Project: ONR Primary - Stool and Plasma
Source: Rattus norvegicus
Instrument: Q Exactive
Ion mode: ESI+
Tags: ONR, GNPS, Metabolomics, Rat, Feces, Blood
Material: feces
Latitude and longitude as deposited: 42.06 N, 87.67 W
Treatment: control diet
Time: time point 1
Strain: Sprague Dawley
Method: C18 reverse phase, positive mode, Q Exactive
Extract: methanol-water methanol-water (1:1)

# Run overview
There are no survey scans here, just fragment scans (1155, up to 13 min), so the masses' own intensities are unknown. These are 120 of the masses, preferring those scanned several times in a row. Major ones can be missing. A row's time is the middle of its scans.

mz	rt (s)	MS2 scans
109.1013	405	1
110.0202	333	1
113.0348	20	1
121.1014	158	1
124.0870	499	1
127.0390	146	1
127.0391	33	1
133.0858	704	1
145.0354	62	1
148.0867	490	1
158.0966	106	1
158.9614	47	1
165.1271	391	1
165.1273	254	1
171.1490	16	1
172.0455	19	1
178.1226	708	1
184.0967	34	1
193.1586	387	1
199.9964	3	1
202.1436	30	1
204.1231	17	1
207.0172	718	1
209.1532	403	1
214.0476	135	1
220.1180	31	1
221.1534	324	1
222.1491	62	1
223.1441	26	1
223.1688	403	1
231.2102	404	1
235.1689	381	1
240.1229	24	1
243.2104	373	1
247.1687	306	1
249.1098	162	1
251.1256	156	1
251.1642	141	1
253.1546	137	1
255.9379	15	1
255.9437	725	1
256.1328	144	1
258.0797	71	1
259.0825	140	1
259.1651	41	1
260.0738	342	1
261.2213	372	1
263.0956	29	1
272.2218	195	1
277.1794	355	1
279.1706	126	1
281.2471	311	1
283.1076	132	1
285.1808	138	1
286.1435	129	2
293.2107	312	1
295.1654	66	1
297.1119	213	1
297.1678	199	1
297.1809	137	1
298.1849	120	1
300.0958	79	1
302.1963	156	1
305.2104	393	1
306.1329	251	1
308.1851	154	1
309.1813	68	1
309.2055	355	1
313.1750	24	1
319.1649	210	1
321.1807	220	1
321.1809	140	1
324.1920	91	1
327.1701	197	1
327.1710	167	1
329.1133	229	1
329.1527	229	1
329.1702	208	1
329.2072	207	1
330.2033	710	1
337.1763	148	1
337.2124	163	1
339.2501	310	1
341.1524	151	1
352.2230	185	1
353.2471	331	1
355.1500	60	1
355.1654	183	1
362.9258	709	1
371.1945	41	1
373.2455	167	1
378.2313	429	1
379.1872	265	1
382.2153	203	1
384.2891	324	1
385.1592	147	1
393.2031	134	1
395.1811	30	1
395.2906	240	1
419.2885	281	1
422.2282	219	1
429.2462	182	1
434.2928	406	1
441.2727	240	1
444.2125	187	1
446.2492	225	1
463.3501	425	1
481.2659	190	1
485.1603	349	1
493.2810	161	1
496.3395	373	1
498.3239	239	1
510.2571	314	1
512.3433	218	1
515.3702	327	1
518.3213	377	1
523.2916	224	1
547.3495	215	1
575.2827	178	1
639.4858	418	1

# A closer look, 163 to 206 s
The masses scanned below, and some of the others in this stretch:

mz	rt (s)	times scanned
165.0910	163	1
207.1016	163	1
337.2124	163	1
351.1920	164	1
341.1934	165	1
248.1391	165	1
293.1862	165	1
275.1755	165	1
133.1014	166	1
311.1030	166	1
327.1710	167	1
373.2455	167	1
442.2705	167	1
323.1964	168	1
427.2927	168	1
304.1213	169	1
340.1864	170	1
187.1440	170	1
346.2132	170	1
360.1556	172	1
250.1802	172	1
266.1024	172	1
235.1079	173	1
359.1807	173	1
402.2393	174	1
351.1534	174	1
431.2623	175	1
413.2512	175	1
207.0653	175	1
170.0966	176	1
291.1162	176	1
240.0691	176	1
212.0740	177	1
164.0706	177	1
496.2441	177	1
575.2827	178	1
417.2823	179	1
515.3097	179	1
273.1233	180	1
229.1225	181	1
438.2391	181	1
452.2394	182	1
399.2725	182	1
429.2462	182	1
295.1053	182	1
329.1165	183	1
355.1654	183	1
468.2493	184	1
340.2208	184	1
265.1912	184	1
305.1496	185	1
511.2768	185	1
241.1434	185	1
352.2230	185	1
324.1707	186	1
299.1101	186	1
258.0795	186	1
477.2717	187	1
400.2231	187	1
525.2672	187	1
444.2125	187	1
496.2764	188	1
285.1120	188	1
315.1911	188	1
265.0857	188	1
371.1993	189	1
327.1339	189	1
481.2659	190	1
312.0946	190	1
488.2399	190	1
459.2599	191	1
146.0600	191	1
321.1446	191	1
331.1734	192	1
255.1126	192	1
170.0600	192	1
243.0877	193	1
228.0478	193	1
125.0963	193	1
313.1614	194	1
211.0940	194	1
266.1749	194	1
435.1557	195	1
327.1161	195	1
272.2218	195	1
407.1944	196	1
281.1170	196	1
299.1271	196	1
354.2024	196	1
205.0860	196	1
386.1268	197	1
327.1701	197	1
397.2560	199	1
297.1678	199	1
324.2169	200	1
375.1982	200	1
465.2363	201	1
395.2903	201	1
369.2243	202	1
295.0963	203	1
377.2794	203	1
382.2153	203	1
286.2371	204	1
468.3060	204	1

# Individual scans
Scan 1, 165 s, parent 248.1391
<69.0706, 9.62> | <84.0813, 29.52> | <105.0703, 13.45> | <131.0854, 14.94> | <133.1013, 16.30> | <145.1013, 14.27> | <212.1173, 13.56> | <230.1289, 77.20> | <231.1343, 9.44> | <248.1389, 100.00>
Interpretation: Best ion formula, uncertain: C13H18N3O2+.
Assigned peaks:
69.0706 C5H9+
84.0813 C5H10N+
105.0703 C8H9+
131.0854 C10H11+
133.1013 C10H13+
145.1013 C11H13+
230.1289 C13H16N3O+
248.1389 C13H18N3O2+ (precursor)

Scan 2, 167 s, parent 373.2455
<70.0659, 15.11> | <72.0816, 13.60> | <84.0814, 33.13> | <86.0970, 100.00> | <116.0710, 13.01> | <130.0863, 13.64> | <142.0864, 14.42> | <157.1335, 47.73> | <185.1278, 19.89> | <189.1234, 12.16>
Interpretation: C17H33N4O5+; most likely C17H32N4O5 as [M+H]+. No structure assigned.
Assigned peaks:
70.0659 C4H8N+
72.0816 C4H10N+
84.0814 C5H10N+
86.0970 C5H12N+
116.0710 C5H10NO2+
130.0863 C6H12NO2+
142.0864 C7H12NO2+
157.1335 C8H17N2O+
185.1278 C9H17N2O2+
189.1234 C8H17N2O3+

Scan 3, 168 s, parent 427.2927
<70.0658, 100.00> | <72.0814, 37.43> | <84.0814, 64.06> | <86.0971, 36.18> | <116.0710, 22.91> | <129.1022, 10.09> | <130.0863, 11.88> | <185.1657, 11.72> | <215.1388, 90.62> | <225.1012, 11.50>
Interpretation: C21H39N4O5+; most likely C21H38N4O5 as [M+H]+. No structure assigned.
Assigned peaks:
70.0658 C4H8N+
72.0814 C4H10N+
84.0814 C5H10N+
86.0971 C5H12N+
116.0710 C5H10NO2+
129.1022 C6H13N2O+
130.0863 C6H12NO2+
185.1657 C10H21N2O+
215.1388 C10H19N2O3+
Ranked candidates for C21H38N4O5 [M+H]+:
CC(C)CC(NC(=O)C(N)C(C)C)C(=O)N1CCCC1C(=O)NC(C(=O)O)C(C)C, p=0.15
CCC(C)C(NC(=O)C(N)C(C)C)C(=O)N1CCCC1C(=O)NC(C(=O)O)C(C)C (in silico), p=0.07
not listed, p=0.78

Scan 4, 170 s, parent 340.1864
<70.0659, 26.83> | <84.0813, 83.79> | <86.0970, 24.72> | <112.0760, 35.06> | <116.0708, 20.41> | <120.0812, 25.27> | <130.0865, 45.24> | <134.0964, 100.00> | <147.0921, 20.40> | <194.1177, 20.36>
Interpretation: Best ion formula, uncertain: C16H26N3O5+.
Assigned peaks:
70.0659 C4H8N+
84.0813 C5H10N+
86.0970 C5H12N+
112.0760 C6H10NO+
116.0708 C5H10NO2+
120.0812 C8H10N+
130.0865 C6H12NO2+
134.0964 C9H12N+
147.0921 C9H11N2+
194.1177 C11H16NO2+

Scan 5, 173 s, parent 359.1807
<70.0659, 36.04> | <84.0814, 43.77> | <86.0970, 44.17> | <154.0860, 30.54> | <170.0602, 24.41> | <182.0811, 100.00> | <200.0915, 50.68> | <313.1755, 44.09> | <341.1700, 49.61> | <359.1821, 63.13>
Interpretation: C16H27N2O7+; most likely C16H26N2O7 as [M+H]+. No structure assigned.
Assigned peaks:
70.0659 C4H8N+
84.0814 C5H10N+
86.0970 C5H12N+
154.0860 C8H12NO2+
170.0602 C11H8NO+
182.0811 C9H12NO3+
200.0915 C9H14NO4+
313.1755 C15H25N2O5+
341.1700 C16H25N2O6+
359.1821 C16H27N2O7+ (precursor)

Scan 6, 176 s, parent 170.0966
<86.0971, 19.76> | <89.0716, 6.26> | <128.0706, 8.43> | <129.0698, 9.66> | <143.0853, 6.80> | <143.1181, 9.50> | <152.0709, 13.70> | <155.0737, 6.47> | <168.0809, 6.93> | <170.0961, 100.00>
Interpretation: Best ion formula, uncertain: C12H12N+.

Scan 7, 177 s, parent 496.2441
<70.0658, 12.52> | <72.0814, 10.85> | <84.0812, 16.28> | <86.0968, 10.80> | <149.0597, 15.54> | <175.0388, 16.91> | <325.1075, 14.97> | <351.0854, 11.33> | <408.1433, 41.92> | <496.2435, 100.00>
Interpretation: C27H34N3O6+; most likely C27H33N3O6 as [M+H]+. No structure assigned.
Assigned peaks:
70.0658 C4H8N+
72.0814 C4H10N+
84.0812 C5H10N+
86.0968 C5H12N+
149.0597 C9H9O2+
175.0388 C10H7O3+
325.1075 C19H17O5+
351.0854 C18H13N3O5+•
408.1433 C23H22NO6+
496.2435 C27H34N3O6+ (precursor)
Ranked candidates for C27H33N3O6 [M+H]+:
COc1c2ccc(c1OC)Oc1cc(ccc1O)C=CC(=O)NCCCNCCCCNC(=O)C=C2, p=0.09
COc1ccc2cc1Oc1cc(cc(OC)c1O)C=CC(=O)NCCCCNCCCNC(=O)C=C2, p=0.06
COc1cc2ccc1Oc1cc(cc(OC)c1O)C=CC(=O)NCCCCNCCCNC(=O)C=C2 (in silico), p=0.04
COc1cc2ccc1Oc1cc(cc(OC)c1O)C=CC(=O)NCCCNCCCCNC(=O)C=C2 (in silico), p=0.03
not listed, p=0.78

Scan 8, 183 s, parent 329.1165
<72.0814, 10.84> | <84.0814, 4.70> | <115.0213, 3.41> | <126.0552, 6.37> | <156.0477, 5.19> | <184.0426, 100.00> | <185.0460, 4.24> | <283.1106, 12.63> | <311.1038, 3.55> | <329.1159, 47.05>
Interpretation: Best ion formula, uncertain: C14H21N2O5S+.
Assigned peaks:
72.0814 C4H10N+
84.0814 C5H10N+
126.0552 C6H8NO2+
156.0477 C7H10NOS+
184.0426 C8H10NO2S+
283.1106 C13H19N2O3S+
329.1159 C14H21N2O5S+ (precursor)

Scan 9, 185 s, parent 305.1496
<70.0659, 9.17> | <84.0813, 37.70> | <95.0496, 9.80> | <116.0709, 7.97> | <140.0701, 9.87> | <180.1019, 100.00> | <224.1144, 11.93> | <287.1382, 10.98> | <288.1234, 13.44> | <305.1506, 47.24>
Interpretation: The ion is C16H21N2O4+. This scan alone may not settle the call.
Assigned peaks:
70.0659 C4H8N+
84.0813 C5H10N+
95.0496 C6H7O+
116.0709 C5H10NO2+
140.0701 C7H10NO2+
180.1019 C10H14NO2+
288.1234 C16H18NO4+
305.1506 C16H21N2O4+ (precursor)

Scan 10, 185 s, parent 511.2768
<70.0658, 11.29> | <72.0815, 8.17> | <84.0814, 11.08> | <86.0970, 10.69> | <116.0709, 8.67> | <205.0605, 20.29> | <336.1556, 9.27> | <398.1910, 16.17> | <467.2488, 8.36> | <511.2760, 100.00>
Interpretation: By mass alone: 116.0709 C5H10NO2+, 86.0970 C5H12N+, 84.0814 C5H10N+, 70.0658 C4H8N+. Commonly read as 86.0970 (leucine or isoleucine immonium), 84.0814 (lysine or pipecolate immonium), 70.0658 (proline immonium), though other structures fit. No formula scored well. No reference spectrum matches.

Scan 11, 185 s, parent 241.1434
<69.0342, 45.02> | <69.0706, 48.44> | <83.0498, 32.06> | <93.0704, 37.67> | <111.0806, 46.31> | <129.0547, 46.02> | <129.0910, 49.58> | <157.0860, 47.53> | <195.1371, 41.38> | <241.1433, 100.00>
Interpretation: By mass alone: 157.0860 C8H13O3+, 129.0910 C7H13O2+, 129.0547 C6H9O3+, 111.0806 C7H11O+, 93.0704 C7H9+, 83.0498 C5H7O+. No formula scored well. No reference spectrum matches.

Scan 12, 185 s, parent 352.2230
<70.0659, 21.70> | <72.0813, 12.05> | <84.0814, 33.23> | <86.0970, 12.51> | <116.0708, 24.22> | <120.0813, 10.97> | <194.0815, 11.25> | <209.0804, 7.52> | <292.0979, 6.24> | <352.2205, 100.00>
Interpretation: By mass alone: 120.0813 C8H10N+, 116.0708 C5H10NO2+, 86.0970 C5H12N+, 84.0814 C5H10N+, 72.0813 C4H10N+. Commonly read as 120.0813 (phenylalanine immonium), 86.0970 (leucine or isoleucine immonium), 84.0814 (lysine or pipecolate immonium), though other structures fit. No formula scored well. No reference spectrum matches.

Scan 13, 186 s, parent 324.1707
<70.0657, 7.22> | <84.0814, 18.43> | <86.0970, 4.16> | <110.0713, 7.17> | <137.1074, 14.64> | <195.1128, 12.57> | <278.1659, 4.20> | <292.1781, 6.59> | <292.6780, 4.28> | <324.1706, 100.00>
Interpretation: C19H22N3O2+; most likely C19H21N3O2 as [M+H]+. No structure assigned. This scan alone may not settle the call.
Assigned peaks:
70.0657 C4H8N+
84.0814 C5H10N+
86.0970 C5H12N+
110.0713 C5H8N3+
137.1074 C8H13N2+
195.1128 C10H15N2O2+
278.1659 C18H20N3+
324.1706 C19H22N3O2+ (precursor)

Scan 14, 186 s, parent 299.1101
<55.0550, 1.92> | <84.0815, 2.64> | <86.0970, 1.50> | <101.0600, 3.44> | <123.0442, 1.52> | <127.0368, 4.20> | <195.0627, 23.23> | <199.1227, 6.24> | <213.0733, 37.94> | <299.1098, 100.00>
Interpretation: Tentatively 3R-[3R-(3R-Hydroxybutyryloxy)-butyryloxy)buteric acid, CC(O)CC(=O)OC(C)CC(=O)OC(C)CC(=O)O (C12H20O7, [M+Na]+).
Assigned peaks:
55.0550 C4H7+
101.0600 C5H9O2+
127.0368 C4H8NaO3+
195.0627 C8H12NaO4+
213.0733 C8H14NaO5+
299.1098 C12H20NaO7+ (precursor)
Ranked candidates for C12H20O7 [M+Na]+:
3R-[3R-(3R-Hydroxybutyryloxy)-butyryloxy)buteric acid, CC(O)CC(=O)OC(C)CC(=O)OC(C)CC(=O)O, p=0.68
not listed, p=0.32

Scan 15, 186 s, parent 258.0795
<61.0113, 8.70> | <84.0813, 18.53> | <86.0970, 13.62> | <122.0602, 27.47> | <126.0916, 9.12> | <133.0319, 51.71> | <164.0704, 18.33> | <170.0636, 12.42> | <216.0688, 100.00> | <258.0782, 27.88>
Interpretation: Ion C11H16NO4S+; neutral C11H15NO4S, RDBE 5; structure open.
Assigned peaks:
61.0113 C2H5S+
84.0813 C5H10N+
86.0970 C5H12N+
122.0602 C7H8NO+
126.0916 C7H12NO+
133.0319 C5H9O2S+
164.0704 C9H10NO2+
170.0636 C8H12NOS+
216.0688 C9H14NO3S+
258.0782 C11H16NO4S+ (precursor)

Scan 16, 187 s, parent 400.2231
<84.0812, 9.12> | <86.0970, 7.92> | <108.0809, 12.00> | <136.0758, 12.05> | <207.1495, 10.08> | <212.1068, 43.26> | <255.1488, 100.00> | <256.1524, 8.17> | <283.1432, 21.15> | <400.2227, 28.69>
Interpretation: Ranked ion formulas (unconfirmed): C22H30N3O4+, score 0.86. The first would be C22H29N3O4 as [M+H]+. If C22H30N3O4+: fragment formulas: 255.1488 C16H19N2O+, 212.1068 C14H14NO+, 207.1495 C12H19N2O+, 136.0758 C8H10NO+, 108.0809 C7H10N+, 86.0970 C5H12N+, 84.0812 C5H10N+. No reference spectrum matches.

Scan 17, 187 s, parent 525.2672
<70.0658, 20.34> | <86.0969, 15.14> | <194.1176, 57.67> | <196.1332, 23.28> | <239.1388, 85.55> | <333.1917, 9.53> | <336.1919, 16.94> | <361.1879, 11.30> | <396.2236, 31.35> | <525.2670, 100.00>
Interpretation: By mass alone: 86.0969 C5H12N+, 70.0658 C4H8N+. Commonly read as 86.0969 (leucine or isoleucine immonium), 70.0658 (proline immonium), though other structures fit. No formula scored well. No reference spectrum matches.

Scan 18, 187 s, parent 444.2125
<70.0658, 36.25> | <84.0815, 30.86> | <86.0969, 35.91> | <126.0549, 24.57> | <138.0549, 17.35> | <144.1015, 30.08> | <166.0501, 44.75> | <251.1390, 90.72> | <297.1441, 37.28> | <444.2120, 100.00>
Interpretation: C23H30N3O6+; most likely C23H29N3O6 as [M+H]+. No structure assigned.
Assigned peaks:
70.0658 C4H8N+
84.0815 C5H10N+
86.0969 C5H12N+
126.0549 C6H8NO2+
138.0549 C7H8NO2+
144.1015 C7H14NO2+
166.0501 C8H8NO3+
251.1390 C13H19N2O3+
297.1441 C14H21N2O5+
444.2120 C23H30N3O6+ (precursor)

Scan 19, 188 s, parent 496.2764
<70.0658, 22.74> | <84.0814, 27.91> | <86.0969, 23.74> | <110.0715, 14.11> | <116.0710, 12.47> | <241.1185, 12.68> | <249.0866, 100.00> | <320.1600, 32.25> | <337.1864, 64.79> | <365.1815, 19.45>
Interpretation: By mass alone: 116.0710 C5H10NO2+, 110.0715 C5H8N3+, 86.0969 C5H12N+, 84.0814 C5H10N+, 70.0658 C4H8N+. Commonly read as 86.0969 (leucine or isoleucine immonium), 84.0814 (lysine or pipecolate immonium), 70.0658 (proline immonium), though other structures fit. Ranked ion formulas (unconfirmed): C23H38N5O7+, score 0.13. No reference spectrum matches.

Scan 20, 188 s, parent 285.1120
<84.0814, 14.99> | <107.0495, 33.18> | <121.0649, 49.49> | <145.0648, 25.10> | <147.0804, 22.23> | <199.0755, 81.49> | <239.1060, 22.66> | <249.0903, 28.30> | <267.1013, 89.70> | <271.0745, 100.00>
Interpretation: Precursor loses H2O to 267.1013, CH2O2 to 239.1060. By mass alone: 121.0649 C8H9O+, 107.0495 C7H7O+, 84.0814 C5H10N+. No formula scored well. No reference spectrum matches.

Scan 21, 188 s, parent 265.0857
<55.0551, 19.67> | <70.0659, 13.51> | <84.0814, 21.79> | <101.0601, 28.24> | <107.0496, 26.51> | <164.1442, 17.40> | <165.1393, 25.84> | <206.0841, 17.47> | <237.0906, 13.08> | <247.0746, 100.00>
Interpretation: Precursor loses H2O to 247.0746, CO to 237.0906. By mass alone: 107.0496 C7H7O+, 101.0601 C5H9O2+, 84.0814 C5H10N+. Commonly read as 84.0814 (lysine or pipecolate immonium), though other structures fit. Ranked ion formulas (unconfirmed): C9H17N2O5S+, score 0.46. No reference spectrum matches.

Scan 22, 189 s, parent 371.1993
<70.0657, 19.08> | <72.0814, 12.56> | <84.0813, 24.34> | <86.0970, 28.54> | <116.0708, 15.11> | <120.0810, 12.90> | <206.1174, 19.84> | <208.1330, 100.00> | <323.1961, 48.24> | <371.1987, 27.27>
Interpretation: Best ion formula, uncertain: C18H31N2O4S+.
Assigned peaks:
70.0657 C4H8N+
72.0814 C4H10N+
84.0813 C5H10N+
86.0970 C5H12N+
116.0708 C5H10NO2+
120.0810 C8H10N+
206.1174 C12H16NO2+
208.1330 C12H18NO2+
323.1961 C17H27N2O4+
371.1987 C18H31N2O4S+ (precursor)

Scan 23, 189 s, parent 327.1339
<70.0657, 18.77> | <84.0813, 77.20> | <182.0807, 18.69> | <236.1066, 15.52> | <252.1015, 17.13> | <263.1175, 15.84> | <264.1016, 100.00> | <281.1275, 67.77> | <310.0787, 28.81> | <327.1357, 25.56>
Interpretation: C18H19N2O4+; most likely C18H18N2O4 as [M+H]+. No structure assigned.
Assigned peaks:
70.0657 C4H8N+
84.0813 C5H10N+
182.0807 C9H12NO3+
236.1066 C16H14NO+
252.1015 C16H14NO2+
263.1175 C17H15N2O+
264.1016 C17H14NO2+
327.1357 C18H19N2O4+ (precursor)
Ranked candidates for C18H18N2O4 [M+H]+:
NC(CCCCN1C(=O)c2cccc3cccc(c23)C1=O)C(=O)O (in silico), p=0.18
not listed, p=0.82

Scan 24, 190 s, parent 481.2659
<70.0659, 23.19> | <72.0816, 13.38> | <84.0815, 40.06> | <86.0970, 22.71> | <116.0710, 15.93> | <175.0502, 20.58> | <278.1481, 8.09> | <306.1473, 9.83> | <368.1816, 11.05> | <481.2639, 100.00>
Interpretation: By mass alone: 116.0710 C5H10NO2+, 86.0970 C5H12N+, 84.0815 C5H10N+. Commonly read as 86.0970 (leucine or isoleucine immonium), 84.0815 (lysine or pipecolate immonium), though other structures fit. No formula scored well. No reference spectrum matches.

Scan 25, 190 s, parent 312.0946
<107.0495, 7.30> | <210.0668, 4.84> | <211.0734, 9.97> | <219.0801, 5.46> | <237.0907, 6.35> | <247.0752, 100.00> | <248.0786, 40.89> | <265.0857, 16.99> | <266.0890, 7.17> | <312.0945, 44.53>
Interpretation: Probably not a sample metabolite as such: calcium adduct ion, CaC13H22NO3S+.

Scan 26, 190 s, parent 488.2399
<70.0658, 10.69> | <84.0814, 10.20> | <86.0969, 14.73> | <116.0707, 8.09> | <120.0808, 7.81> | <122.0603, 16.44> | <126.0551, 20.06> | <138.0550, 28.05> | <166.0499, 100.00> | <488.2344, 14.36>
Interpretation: Ranked ion formulas (unconfirmed): C23H39NO8P+, score 0.57. If C23H39NO8P+: fragments: 166.0499 C8H8NO3+, 138.0550 C7H8NO2+, 126.0551 C6H8NO2+, 122.0603 C7H8NO+, 120.0808 C8H10N+, 116.0707 C5H10NO2+, 86.0969 C5H12N+, 84.0814 C5H10N+, 70.0658 C4H8N+. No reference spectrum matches.

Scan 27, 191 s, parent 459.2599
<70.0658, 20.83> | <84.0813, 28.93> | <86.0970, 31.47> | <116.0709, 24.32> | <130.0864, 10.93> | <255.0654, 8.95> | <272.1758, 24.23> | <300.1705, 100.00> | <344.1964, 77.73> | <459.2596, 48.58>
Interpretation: Best ion formula, uncertain: C24H35N4O5+. This spectrum alone may not be enough to confirm it.
Assigned peaks:
70.0658 C4H8N+
84.0813 C5H10N+
86.0970 C5H12N+
116.0709 C5H10NO2+
130.0864 C6H12NO2+
255.0654 C15H11O4+
272.1758 C16H22N3O+
300.1705 C17H22N3O2+
344.1964 C19H26N3O3+
459.2596 C24H35N4O5+ (precursor)
Ranked candidates for C24H34N4O5 [M+H]+:
CC(C)C(N)C(=O)N1CCCC1C(=O)N1CCCC1C(=O)NC(Cc1ccccc1)C(=O)O (in silico), p=0.12
not listed, p=0.88

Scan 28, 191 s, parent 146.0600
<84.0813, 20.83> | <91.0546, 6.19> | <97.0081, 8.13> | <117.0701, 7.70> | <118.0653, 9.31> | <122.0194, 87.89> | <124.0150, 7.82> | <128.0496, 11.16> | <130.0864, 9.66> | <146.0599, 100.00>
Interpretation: The ion is C9H8NO+.

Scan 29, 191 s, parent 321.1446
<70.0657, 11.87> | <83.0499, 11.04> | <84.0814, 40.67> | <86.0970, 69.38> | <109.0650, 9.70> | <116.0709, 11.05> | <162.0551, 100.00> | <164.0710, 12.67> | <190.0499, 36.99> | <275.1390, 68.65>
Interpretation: Best ion formula, uncertain: C16H21N2O5+.
Assigned peaks:
70.0657 C4H8N+
83.0499 C5H7O+
84.0814 C5H10N+
86.0970 C5H12N+
109.0650 C7H9O+
116.0709 C5H10NO2+
162.0551 C9H8NO2+
164.0710 C9H10NO2+
190.0499 C10H8NO3+
275.1390 C15H19N2O3+

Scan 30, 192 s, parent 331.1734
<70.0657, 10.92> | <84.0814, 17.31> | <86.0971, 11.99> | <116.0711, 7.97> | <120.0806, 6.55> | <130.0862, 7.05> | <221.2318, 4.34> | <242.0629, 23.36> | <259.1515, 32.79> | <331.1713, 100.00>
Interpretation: By mass alone: 130.0862 C6H12NO2+, 120.0806 C8H10N+, 116.0711 C5H10NO2+, 86.0971 C5H12N+, 84.0814 C5H10N+, 70.0657 C4H8N+. Commonly read as 120.0806 (phenylalanine immonium), 86.0971 (leucine or isoleucine immonium), 84.0814 (lysine or pipecolate immonium), though other structures fit. No formula scored well. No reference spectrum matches.

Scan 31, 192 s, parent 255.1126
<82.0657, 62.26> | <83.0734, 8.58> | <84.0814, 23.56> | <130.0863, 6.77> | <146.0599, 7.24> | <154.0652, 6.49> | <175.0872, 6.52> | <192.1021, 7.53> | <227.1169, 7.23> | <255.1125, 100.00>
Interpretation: Best ion formula, uncertain: C15H15N2O2+. This scan alone may not settle the call.
Assigned peaks:
82.0657 C5H8N+
84.0814 C5H10N+
146.0599 C9H8NO+
154.0652 C11H8N+
175.0872 C10H11N2O+
255.1125 C15H15N2O2+ (precursor)

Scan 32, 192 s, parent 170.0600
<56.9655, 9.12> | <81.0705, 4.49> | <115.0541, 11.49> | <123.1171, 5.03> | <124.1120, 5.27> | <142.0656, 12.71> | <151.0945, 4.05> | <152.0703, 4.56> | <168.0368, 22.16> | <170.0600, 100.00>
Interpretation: Best ion formula, uncertain: C11H8NO+.

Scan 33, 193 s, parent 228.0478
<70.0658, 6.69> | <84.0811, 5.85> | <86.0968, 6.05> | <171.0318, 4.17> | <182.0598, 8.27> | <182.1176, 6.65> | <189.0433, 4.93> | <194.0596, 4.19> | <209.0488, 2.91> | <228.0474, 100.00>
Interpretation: Precursor loses H2S to 194.0596. By mass alone: 70.0658 C4H8N+. Commonly read as 70.0658 (proline immonium), though other structures fit. No formula scored well. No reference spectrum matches.

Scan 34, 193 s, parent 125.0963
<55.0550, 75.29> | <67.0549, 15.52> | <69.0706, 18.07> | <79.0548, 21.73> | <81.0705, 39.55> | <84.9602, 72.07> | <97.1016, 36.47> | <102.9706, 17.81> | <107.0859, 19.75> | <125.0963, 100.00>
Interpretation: C8H13O+; most likely C8H12O as [M+H]+. No structure assigned.
Assigned peaks:
55.0550 C4H7+
67.0549 C5H7+
69.0706 C5H9+
79.0548 C6H7+
81.0705 C6H9+
97.1016 C7H13+
107.0859 C8H11+
125.0963 C8H13O+ (precursor)

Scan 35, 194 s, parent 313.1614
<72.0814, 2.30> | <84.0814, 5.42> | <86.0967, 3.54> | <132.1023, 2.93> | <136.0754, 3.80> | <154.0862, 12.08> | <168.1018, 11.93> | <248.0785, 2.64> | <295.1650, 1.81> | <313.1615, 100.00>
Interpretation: By mass alone: 132.1023 C6H14NO2+, 86.0967 C5H12N+, 84.0814 C5H10N+, 72.0814 C4H10N+. Commonly read as 86.0967 (leucine or isoleucine immonium), 84.0814 (lysine or pipecolate immonium), though other structures fit. No formula scored well. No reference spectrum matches.

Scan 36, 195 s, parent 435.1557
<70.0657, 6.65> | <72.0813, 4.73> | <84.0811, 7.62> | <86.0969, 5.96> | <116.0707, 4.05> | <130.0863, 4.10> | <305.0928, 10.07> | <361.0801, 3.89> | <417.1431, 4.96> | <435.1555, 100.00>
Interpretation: C19H28N2NaO6S+; most likely C19H28N2O6S as [M+Na]+. No structure assigned. This scan alone may not settle the call.
Assigned peaks:
70.0657 C4H8N+
72.0813 C4H10N+
84.0811 C5H10N+
86.0969 C5H12N+
116.0707 C5H10NO2+
130.0863 C6H12NO2+
305.0928 C13H18N2NaO3S+
435.1555 C19H28N2NaO6S+ (precursor)
Ranked candidates for C19H28N2O6S [M+Na]+:
CC(C)(CO)C(O)C(=O)NCCC(=O)NCCSC(=O)C(O)c1ccccc1 (in silico), p=0.13
CC(C)(CO)C(O)C(=O)NCCC(=O)NCCSC(=O)Cc1ccc(O)cc1 (in silico), p=0.04
not listed, p=0.83

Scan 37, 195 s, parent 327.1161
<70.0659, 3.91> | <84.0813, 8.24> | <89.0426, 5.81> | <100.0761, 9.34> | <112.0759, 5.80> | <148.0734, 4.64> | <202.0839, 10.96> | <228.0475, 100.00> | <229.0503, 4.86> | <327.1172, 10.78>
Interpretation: By mass alone: 112.0759 C6H10NO+, 100.0761 C5H10NO+, 84.0813 C5H10N+. Ranked ion formulas (unconfirmed): C18H19N2O2S+, score 0.32; C12H20N2NaO7+, score 0.29. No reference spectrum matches.

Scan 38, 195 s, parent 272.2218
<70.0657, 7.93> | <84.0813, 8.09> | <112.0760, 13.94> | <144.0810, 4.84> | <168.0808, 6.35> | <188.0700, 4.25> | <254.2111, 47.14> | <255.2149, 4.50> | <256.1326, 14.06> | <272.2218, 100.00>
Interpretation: The ion is C15H30NO3+.
Assigned peaks:
70.0657 C4H8N+
84.0813 C5H10N+
112.0760 C6H10NO+
254.2111 C15H28NO2+
272.2218 C15H30NO3+ (precursor)

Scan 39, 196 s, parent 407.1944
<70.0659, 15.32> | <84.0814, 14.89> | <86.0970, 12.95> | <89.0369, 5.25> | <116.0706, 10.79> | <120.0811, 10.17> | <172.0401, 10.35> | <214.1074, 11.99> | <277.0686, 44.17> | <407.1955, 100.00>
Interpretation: C22H28N2NaO4+; most likely C22H28N2O4 as [M+Na]+. No structure assigned. This ion alone may not settle the call.
Assigned peaks:
70.0659 C4H8N+
84.0814 C5H10N+
86.0970 C5H12N+
116.0706 C5H10NO2+
120.0811 C8H10N+
172.0401 C10H6NO2+
214.1074 C10H16NO4+
407.1955 C22H28N2NaO4+ (precursor)

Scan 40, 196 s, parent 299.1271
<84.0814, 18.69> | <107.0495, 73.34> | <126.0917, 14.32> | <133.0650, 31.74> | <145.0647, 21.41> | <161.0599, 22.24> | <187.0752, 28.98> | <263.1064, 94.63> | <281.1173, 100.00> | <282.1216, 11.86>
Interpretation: Precursor loses H2O to 281.1173, 2 H2O to 263.1064. By mass alone: 126.0917 C7H12NO+, 107.0495 C7H7O+, 84.0814 C5H10N+. Commonly read as 84.0814 (lysine or pipecolate immonium), though other structures fit. Ranked ion formulas (unconfirmed): C13H20ClN4O2+, score 0.08. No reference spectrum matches.

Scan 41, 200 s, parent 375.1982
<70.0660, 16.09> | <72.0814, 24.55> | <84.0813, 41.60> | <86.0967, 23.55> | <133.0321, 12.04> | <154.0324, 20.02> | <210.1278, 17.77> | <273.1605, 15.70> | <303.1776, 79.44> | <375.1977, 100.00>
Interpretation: By mass alone: 86.0967 C5H12N+, 84.0813 C5H10N+, 72.0814 C4H10N+. Commonly read as 86.0967 (leucine or isoleucine immonium), 84.0813 (lysine or pipecolate immonium), though other structures fit. No formula scored well. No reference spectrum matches.

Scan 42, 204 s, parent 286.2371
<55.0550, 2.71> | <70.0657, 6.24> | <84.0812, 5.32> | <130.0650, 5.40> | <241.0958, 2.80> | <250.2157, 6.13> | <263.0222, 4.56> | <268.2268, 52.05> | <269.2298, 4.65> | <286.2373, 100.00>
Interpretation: C16H32NO3+; most likely C16H31NO3 as [M+H]+. No structure assigned.
Assigned peaks:
55.0550 C4H7+
70.0657 C4H8N+
84.0812 C5H10N+
268.2268 C16H30NO2+
286.2373 C16H32NO3+ (precursor)
Ranked candidates for C16H31NO3 [M+H]+:
CC1NC(CCCCCCCCCC(=O)O)CCC1O (in silico), p=0.14
not listed, p=0.86

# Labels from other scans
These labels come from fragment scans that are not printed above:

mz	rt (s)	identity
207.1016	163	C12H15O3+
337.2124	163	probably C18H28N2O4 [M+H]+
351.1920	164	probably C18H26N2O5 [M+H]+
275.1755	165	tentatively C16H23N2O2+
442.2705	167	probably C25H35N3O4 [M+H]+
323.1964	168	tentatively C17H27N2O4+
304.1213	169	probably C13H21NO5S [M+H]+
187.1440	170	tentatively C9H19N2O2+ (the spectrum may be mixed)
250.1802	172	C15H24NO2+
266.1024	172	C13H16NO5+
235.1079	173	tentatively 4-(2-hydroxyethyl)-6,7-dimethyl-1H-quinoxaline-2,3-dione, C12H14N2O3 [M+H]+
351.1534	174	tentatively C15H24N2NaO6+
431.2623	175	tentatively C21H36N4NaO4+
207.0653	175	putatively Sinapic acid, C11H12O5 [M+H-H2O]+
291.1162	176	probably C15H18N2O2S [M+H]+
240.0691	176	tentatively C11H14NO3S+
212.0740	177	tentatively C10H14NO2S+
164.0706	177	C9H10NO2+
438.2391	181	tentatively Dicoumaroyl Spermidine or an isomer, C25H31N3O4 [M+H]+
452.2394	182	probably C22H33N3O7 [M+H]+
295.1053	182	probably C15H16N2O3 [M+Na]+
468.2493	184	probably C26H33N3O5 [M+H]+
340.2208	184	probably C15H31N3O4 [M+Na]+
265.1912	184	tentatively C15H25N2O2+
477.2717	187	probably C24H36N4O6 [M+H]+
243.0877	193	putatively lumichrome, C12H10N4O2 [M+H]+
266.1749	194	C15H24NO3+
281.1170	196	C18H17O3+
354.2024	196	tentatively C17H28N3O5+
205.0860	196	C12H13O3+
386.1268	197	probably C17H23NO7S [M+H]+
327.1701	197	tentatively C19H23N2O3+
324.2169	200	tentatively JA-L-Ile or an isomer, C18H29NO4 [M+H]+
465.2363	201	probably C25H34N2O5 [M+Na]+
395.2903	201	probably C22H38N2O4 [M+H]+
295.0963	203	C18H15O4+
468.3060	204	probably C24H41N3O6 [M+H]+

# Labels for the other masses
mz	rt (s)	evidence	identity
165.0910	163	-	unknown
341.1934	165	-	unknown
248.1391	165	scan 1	tentatively C13H18N3O2+
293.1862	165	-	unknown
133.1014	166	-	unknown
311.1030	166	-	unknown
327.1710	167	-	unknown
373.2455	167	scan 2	probably C17H32N4O5 [M+H]+
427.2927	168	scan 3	probably C21H38N4O5 [M+H]+
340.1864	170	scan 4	tentatively C16H26N3O5+
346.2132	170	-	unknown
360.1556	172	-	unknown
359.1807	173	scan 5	probably C16H26N2O7 [M+H]+
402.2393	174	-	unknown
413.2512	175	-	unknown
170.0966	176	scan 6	tentatively C12H12N+
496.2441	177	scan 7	probably C27H33N3O6 [M+H]+
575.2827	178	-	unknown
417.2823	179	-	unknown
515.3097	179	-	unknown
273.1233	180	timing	probably [M+H]+ of the molecule that gives 295.1053 (C15H16N2O3)
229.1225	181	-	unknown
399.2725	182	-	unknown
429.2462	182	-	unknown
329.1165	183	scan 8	tentatively C14H21N2O5S+
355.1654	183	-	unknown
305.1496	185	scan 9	probably C16H21N2O4+
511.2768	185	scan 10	unknown
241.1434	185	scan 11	unknown
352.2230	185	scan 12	unknown
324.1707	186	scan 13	probably C19H21N3O2 [M+H]+
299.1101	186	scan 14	tentatively 3R-[3R-(3R-Hydroxybutyryloxy)-butyryloxy)buteric acid, C12H20O7 [M+Na]+
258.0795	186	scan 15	C11H16NO4S+
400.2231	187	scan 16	unknown
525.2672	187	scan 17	unknown
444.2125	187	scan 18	probably C23H29N3O6 [M+H]+
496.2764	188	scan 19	unknown
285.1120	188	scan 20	unknown
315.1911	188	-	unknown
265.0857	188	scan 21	unknown
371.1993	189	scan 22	tentatively C18H31N2O4S+
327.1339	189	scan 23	probably C18H18N2O4 [M+H]+
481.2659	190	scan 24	unknown
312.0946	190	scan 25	probably a calcium adduct ion
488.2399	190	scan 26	unknown
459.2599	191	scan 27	tentatively C24H35N4O5+
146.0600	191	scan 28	probably C9H8NO+
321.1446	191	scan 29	tentatively C16H21N2O5+
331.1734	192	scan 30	unknown
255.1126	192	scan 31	tentatively C15H15N2O2+
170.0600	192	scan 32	tentatively C11H8NO+
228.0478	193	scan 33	unknown
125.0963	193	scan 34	probably C8H12O [M+H]+
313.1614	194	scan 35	unknown
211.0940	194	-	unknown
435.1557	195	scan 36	probably C19H28N2O6S [M+Na]+
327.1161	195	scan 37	unknown
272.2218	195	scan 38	C15H30NO3+
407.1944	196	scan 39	probably C22H28N2O4 [M+Na]+
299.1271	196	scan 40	unknown
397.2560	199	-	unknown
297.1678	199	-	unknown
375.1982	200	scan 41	unknown
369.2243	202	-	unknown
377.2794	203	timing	probably [M+H-H2O]+ of the molecule that gives 395.2903 (C22H38N2O4)
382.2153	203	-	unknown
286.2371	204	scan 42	probably C16H31NO3 [M+H]+

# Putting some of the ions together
- At 182 s, 2 masses probably come from one molecule, C15H16N2O3: 295.1053 [M+Na]+ and 273.1233 [M+H]+.
- At 201 s, 2 masses probably come from one molecule, C22H38N2O4: 395.2903 [M+H]+ and 377.2794 [M+H-H2O]+.